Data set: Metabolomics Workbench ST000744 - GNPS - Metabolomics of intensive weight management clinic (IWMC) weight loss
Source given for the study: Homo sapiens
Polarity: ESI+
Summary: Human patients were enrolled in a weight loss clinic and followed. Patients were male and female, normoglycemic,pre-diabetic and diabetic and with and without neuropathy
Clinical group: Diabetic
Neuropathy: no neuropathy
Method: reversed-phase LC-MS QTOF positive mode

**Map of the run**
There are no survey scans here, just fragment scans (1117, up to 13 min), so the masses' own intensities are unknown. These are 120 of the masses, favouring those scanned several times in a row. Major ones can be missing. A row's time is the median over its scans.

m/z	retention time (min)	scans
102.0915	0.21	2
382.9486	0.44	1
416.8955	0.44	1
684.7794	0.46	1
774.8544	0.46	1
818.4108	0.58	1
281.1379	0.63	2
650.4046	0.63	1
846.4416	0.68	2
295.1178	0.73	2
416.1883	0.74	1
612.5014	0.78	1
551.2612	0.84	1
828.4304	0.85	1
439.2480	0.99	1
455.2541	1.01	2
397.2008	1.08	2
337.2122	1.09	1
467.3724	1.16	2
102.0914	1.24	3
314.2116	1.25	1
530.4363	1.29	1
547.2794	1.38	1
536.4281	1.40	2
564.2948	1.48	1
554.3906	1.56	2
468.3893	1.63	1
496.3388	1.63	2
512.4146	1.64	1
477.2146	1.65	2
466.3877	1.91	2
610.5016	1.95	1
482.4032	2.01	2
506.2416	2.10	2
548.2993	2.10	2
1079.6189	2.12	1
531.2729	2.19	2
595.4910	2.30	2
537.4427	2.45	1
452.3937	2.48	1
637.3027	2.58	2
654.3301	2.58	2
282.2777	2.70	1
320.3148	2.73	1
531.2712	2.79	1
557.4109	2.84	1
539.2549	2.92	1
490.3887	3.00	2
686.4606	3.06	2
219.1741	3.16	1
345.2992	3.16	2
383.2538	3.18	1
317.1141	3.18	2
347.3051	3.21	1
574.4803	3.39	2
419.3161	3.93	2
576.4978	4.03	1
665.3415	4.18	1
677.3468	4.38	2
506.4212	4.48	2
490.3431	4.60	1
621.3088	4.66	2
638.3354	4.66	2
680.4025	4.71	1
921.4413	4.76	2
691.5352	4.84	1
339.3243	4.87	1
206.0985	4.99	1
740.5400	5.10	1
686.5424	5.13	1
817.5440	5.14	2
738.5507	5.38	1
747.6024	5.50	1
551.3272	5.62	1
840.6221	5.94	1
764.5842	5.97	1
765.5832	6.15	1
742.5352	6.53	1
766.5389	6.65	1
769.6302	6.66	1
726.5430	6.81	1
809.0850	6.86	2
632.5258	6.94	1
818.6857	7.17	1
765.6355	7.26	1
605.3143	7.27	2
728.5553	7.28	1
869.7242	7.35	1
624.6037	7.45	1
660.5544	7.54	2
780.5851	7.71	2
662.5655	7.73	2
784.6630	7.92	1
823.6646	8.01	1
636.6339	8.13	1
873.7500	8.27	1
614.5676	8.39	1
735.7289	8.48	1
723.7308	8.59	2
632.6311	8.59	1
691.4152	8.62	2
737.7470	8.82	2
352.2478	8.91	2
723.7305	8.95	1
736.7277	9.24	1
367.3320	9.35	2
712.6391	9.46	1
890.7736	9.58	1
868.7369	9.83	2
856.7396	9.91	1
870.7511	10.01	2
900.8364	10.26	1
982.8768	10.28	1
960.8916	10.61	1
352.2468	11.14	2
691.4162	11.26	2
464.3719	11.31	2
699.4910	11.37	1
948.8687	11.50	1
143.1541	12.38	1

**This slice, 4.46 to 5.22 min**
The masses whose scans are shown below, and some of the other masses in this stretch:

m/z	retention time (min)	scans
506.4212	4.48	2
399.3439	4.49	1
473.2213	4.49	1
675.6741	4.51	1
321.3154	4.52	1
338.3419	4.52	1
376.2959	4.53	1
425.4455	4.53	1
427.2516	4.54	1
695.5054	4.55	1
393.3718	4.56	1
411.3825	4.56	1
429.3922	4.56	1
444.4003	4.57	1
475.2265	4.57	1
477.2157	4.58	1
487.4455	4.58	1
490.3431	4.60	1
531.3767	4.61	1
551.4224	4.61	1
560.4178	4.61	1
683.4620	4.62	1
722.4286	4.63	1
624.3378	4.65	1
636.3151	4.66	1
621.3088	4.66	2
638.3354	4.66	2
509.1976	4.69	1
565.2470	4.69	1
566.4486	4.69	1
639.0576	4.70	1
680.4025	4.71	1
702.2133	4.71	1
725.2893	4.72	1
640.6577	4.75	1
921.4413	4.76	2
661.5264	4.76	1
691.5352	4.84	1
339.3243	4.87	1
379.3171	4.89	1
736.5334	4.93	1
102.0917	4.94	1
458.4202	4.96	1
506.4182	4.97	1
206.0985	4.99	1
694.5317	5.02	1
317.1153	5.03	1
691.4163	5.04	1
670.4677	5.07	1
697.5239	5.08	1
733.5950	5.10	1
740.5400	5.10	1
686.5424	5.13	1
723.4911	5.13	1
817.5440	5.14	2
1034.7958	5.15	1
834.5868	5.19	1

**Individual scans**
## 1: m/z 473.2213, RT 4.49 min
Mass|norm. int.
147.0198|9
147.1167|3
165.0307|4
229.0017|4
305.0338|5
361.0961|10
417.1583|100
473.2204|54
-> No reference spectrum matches. Formula candidates: C23H39O6P2+, score 0.17. Neutral losses: C4H8 to 417.1583.

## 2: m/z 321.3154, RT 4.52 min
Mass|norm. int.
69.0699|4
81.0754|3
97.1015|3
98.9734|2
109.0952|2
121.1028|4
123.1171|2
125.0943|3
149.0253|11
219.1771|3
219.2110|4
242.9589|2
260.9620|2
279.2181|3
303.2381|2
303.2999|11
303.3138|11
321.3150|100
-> Tentative composition C22H41O+. Another ion of the same compound would help confirm this.

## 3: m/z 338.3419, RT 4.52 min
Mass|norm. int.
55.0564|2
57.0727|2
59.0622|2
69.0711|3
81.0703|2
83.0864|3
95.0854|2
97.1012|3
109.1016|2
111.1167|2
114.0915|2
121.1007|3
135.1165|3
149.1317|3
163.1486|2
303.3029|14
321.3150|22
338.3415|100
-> [M+H]+ of FA 22:1 amide, C22H43NO; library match, given at the level the spectrum supports. Compound class: fatty acid amide.
Peaks:
- 81.0703 = C6H9+
- 83.0864 = C6H11+
- 95.0854 = C7H11+
- 97.1012 = C7H13+
- 109.1016 = C8H13+
- 111.1167 = C8H15+
- 114.0915 = C6H12NO+
- 121.1007 = C9H13+
- 135.1165 = C10H15+
- 149.1317 = C11H17+
- 163.1486 = C12H19+
- 303.3029 = C22H39+ (H2O + NH3 lost)
- 321.3150 = C22H41O+ (NH3 lost)
- 338.3415 = C22H44NO+ (precursor)

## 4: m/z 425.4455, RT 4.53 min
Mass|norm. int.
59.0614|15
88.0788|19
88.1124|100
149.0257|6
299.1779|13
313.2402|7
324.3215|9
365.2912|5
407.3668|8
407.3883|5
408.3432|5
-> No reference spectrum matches. Formula candidates: C27H57N2O+, score 0.22. By mass alone: 88.1124 C5H14N+, 59.0614 C2H7N2+.

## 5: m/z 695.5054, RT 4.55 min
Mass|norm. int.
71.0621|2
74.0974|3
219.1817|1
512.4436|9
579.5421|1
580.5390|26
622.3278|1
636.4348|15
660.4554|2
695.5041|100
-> Composition C37H73N2NaO6P+; not identified further. (p = 0.98). Likely class: Sphingolipids.
Peaks:
- 74.0974 = C4H12N+
- 636.4348 = C34H64NNaO6P+ (C3H9N lost)
- 695.5041 = C37H73N2NaO6P+ (precursor)

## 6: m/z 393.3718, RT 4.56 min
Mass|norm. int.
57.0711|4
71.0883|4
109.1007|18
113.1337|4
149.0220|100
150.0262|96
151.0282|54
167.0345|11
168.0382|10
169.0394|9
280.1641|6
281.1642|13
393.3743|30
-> Tentative composition C26H49O2+. Another ion of the same compound would help confirm this. Some main peaks are unassigned, so the spectrum may be mixed.

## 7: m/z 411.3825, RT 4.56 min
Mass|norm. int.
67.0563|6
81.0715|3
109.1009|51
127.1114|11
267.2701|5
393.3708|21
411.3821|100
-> Composition C26H51O3+; not identified further. (p = 0.96). Likely class: Fatty Acyls. This scan alone may not settle the call.
Peaks:
- 109.1009 = C8H13+
- 127.1114 = C8H15O+
- 393.3708 = C26H49O2+ (H2O lost)
- 411.3821 = C26H51O3+ (precursor)

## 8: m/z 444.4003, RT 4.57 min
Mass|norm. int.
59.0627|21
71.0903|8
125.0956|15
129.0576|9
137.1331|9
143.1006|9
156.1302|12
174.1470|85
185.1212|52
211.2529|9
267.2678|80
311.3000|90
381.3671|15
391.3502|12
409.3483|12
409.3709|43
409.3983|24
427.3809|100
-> Tentative composition C26H54NO4+. This scan alone may not settle the call.

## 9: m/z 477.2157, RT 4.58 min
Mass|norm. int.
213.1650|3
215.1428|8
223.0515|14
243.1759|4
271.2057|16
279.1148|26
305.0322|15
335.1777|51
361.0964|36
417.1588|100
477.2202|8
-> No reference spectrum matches. Formula candidates: C31H29N2O3+, score 0.14.

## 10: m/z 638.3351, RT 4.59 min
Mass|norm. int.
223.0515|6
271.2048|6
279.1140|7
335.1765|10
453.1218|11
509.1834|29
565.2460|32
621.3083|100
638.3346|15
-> Tentative composition C33H54NO7P2+. (p = 0.59).
Peaks:
- 223.0515 = C11H12O3P+
- 271.2048 = C19H27O+
- 279.1140 = C15H20O3P+
- 453.1218 = C21H27O7P2+
- 509.1834 = C25H35O7P2+
- 565.2460 = C29H43O7P2+ (C4H11N lost)
- 621.3083 = C33H51O7P2+ (NH3 lost)
- 638.3346 = C33H54NO7P2+ (precursor)
Ranked candidates for C33H50O7P2 [M+NH4]+:
- 0.39 CC(C)(C)c1ccc(OP2OCC3(CO2)COP(=O)(Oc2ccc(C(C)(C)C)cc2C(C)(C)C)OC3)c(C(C)(C)C)c1
- 0.61 not listed

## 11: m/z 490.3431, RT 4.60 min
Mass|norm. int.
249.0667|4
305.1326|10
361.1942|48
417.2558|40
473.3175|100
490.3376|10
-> Tentative composition C29H49NO3P+. (p = 0.78). Likely class: Benzene and substituted derivatives.
Peaks:
- 249.0667 = C13H14O3P+
- 361.1942 = C21H30O3P+
- 417.2558 = C25H38O3P+ (C4H11N lost)
- 473.3175 = C29H46O3P+ (NH3 lost)

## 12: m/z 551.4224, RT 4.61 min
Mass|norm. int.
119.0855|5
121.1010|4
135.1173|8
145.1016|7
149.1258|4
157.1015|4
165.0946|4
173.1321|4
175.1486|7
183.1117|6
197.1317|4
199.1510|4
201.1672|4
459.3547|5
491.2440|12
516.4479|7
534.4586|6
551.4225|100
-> Tentative composition C40H55O+.

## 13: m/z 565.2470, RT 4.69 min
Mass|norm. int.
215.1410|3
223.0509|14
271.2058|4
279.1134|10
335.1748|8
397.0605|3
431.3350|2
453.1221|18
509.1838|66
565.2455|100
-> Tentative composition C29H43O7P2+. (p = 0.58).
Peaks:
- 271.2058 = C19H27O+
- 397.0605 = C17H19O7P2+
- 453.1221 = C21H27O7P2+
- 509.1838 = C25H35O7P2+ (C4H8 lost)
- 565.2455 = C29H43O7P2+ (precursor)

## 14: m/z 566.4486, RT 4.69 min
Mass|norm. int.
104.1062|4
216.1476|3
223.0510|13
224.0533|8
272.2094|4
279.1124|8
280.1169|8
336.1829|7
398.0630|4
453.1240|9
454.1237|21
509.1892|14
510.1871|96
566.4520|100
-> Tentative composition C30H65NO6P+.

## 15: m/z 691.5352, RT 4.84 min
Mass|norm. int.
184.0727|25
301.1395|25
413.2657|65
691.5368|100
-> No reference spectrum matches. Formula candidates: C37H76N2O7P+, score 0.20.

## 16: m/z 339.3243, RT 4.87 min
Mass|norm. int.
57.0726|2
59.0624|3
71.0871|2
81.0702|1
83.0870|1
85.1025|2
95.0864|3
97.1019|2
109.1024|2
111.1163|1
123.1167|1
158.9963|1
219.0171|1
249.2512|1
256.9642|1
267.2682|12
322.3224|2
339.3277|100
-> Tentative composition C22H43O2+. (p = 0.69).
Peaks:
- 81.0702 = C6H9+
- 95.0864 = C7H11+
- 97.1019 = C7H13+
- 111.1163 = C8H15+
- 123.1167 = C9H15+
- 267.2682 = C18H35O+ (C4H8O lost)
- 339.3277 = C22H43O2+ (precursor)

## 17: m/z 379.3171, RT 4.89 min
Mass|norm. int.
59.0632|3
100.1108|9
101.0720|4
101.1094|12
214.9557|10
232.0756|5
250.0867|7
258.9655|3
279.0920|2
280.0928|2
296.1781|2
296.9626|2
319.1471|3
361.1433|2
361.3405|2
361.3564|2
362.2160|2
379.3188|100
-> Composition C22H44NaO3+; not identified further. Another ion of the same compound would help confirm this.

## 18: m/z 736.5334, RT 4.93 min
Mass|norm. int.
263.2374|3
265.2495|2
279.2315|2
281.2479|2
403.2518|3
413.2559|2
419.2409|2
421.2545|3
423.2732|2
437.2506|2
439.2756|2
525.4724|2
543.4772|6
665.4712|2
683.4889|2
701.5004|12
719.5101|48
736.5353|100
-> Tentative composition C42H74NO9+. (p = 0.53).
Peaks:
- 263.2374 = C18H31O+
- 279.2315 = C18H31O2+
- 419.2409 = C24H35O6+
- 437.2506 = C24H37O7+
- 543.4772 = C36H63O3+
- 701.5004 = C42H69O8+ (H2O + NH3 lost)
- 719.5101 = C42H71O9+ (NH3 lost)
- 736.5353 = C42H74NO9+ (precursor)

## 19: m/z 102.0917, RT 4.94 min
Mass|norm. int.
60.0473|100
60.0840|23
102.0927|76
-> Tentative composition C5H12NO+.

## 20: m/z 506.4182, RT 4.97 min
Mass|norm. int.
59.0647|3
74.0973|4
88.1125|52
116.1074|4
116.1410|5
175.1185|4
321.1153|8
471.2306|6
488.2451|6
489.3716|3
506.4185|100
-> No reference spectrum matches. Formula candidates: C31H56NO4+, score 0.43. By mass alone: 116.1074 C6H14NO+, 88.1125 C5H14N+, 74.0973 C4H12N+.

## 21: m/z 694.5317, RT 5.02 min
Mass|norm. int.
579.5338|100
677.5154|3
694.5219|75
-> Reads as inorganic or metal-containing ion. (p = 0.80)

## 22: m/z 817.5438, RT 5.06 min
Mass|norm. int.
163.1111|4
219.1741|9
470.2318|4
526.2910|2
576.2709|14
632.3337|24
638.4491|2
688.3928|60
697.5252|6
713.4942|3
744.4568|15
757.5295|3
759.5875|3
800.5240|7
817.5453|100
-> Tentative composition C48H73N4O7+. This scan alone may not settle the call. (p = 0.70).
Peaks:
- 163.1111 = C11H15O+
- 219.1741 = C15H23O+
- 470.2318 = C30H32NO4+
- 576.2709 = C32H38N3O7+
- 632.3337 = C36H46N3O7+
- 688.3928 = C40H54N3O7+
- 744.4568 = C44H62N3O7+ (C4H11N lost)
- 757.5295 = C46H69N4O5+ (C2H4O2 lost)
- 800.5240 = C48H70N3O7+ (NH3 lost)
- 817.5453 = C48H73N4O7+ (precursor)

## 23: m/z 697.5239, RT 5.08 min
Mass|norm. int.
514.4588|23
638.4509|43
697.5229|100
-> Lipid SM 32:1;O2 (C37H75N2O6P, [M+Na]+); chains and positions are not fixed. (p = 0.96).
Peaks:
- 638.4509 = C34H66NNaO6P+ (C3H9N lost)
- 697.5229 = C37H75N2NaO6P+ (precursor)

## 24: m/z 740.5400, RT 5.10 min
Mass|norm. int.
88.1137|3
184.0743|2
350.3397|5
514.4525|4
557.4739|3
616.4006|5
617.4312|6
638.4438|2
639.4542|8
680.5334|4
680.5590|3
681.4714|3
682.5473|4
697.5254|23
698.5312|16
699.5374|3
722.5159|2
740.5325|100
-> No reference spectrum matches. No formula scored well. Neutral losses: C2H2O to 698.5312, C3H9N to 681.4714.

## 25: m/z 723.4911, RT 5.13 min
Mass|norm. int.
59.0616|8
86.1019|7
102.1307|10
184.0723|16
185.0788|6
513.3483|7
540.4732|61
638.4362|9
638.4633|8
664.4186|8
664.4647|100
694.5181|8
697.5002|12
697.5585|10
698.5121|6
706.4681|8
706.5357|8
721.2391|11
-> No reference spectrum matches. Formula candidates: C36H72N2O10P+, score 0.19; C38H67N4O9+, score 0.08.

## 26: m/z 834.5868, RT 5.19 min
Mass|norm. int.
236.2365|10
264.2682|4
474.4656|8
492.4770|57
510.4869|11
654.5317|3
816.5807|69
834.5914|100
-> Tentatively the lipid Hex2Cer 32:1;O2 (C44H83NO13, [M+H]+). (p = 0.57).
Peaks:
- 236.2365 = C16H30N+
- 264.2682 = C18H34N+
- 474.4656 = C32H60NO+
- 492.4770 = C32H62NO2+
- 510.4869 = C32H64NO3+
- 654.5317 = C38H72NO7+
- 816.5807 = C44H82NO12+ (H2O lost)
- 834.5914 = C44H84NO13+ (precursor)

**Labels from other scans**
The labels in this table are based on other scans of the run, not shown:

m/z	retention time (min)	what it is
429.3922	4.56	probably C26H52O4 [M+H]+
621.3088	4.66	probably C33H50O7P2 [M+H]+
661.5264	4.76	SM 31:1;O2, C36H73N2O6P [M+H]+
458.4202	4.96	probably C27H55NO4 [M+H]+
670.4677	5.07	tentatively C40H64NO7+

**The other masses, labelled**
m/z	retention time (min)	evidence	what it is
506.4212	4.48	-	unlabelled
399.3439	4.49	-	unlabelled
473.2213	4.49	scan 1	unlabelled
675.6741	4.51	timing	probably [2M+H]+ of the molecule that gives 338.3419 (putatively FA 22:1 amide), usually a lab contaminant
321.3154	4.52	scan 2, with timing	probably [M+H-NH3]+ of the molecule that gives 338.3419 (putatively FA 22:1 amide), usually a lab contaminant
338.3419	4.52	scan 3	putatively FA 22:1 amide, C22H43NO [M+H]+, usually a lab contaminant
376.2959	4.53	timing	probably [M+K]+ of the molecule that gives 338.3419 (putatively FA 22:1 amide), usually a lab contaminant
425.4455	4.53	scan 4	unlabelled
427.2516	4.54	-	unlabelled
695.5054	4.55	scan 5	C37H73N2NaO6P+
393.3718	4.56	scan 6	tentatively C26H49O2+ (the spectrum may be mixed)
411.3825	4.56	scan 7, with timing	probably [M+H-H2O]+ of the molecule that gives 429.3922 (C26H52O4)
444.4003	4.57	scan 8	tentatively C26H54NO4+
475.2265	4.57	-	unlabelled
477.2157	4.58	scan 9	unlabelled
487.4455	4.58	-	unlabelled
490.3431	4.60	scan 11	tentatively C29H49NO3P+
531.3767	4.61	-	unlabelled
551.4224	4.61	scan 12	tentatively C40H55O+
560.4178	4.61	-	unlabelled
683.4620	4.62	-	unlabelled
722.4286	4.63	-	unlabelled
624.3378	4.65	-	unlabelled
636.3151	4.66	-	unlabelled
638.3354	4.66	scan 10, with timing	probably [M+NH4]+ of the molecule that gives 621.3088 (C33H50O7P2)
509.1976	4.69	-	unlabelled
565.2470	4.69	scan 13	tentatively C29H43O7P2+
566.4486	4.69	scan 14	tentatively C30H65NO6P+
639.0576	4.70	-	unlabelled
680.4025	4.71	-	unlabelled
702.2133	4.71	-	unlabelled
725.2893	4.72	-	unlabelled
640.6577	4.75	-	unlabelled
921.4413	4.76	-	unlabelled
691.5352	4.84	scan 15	unlabelled
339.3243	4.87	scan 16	tentatively C22H43O2+
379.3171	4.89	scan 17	probably C22H44NaO3+
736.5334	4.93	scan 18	tentatively C42H74NO9+
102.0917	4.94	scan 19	tentatively C5H12NO+
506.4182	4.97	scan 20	unlabelled
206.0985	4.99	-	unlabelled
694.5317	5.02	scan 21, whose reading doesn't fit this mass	unlabelled
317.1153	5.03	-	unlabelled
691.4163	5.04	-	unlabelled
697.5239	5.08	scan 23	SM 32:1;O2, C37H75N2O6P [M+Na]+
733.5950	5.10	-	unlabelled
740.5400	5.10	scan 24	unlabelled
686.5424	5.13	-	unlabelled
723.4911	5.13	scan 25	unlabelled
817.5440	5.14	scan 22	tentatively C48H73N4O7+
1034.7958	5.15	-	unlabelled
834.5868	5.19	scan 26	tentatively Hex2Cer 32:1;O2, C44H83NO13 [M+H]+

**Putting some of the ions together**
- At 4.52 min, 4 masses probably come from one molecule, putatively FA 22:1 amide (C22H43NO), usually a lab contaminant: 338.3419 [M+H]+, 376.2959 [M+K]+, 675.6741 [2M+H]+ and 321.3154 [M+H-NH3]+.
- At 4.56 min, 2 masses probably come from one molecule, C26H52O4: 429.3922 [M+H]+ and 411.3825 [M+H-H2O]+.
- At 4.66 min, 2 masses probably come from one molecule, C33H50O7P2: 621.3088 [M+H]+ and 638.3354 [M+NH4]+.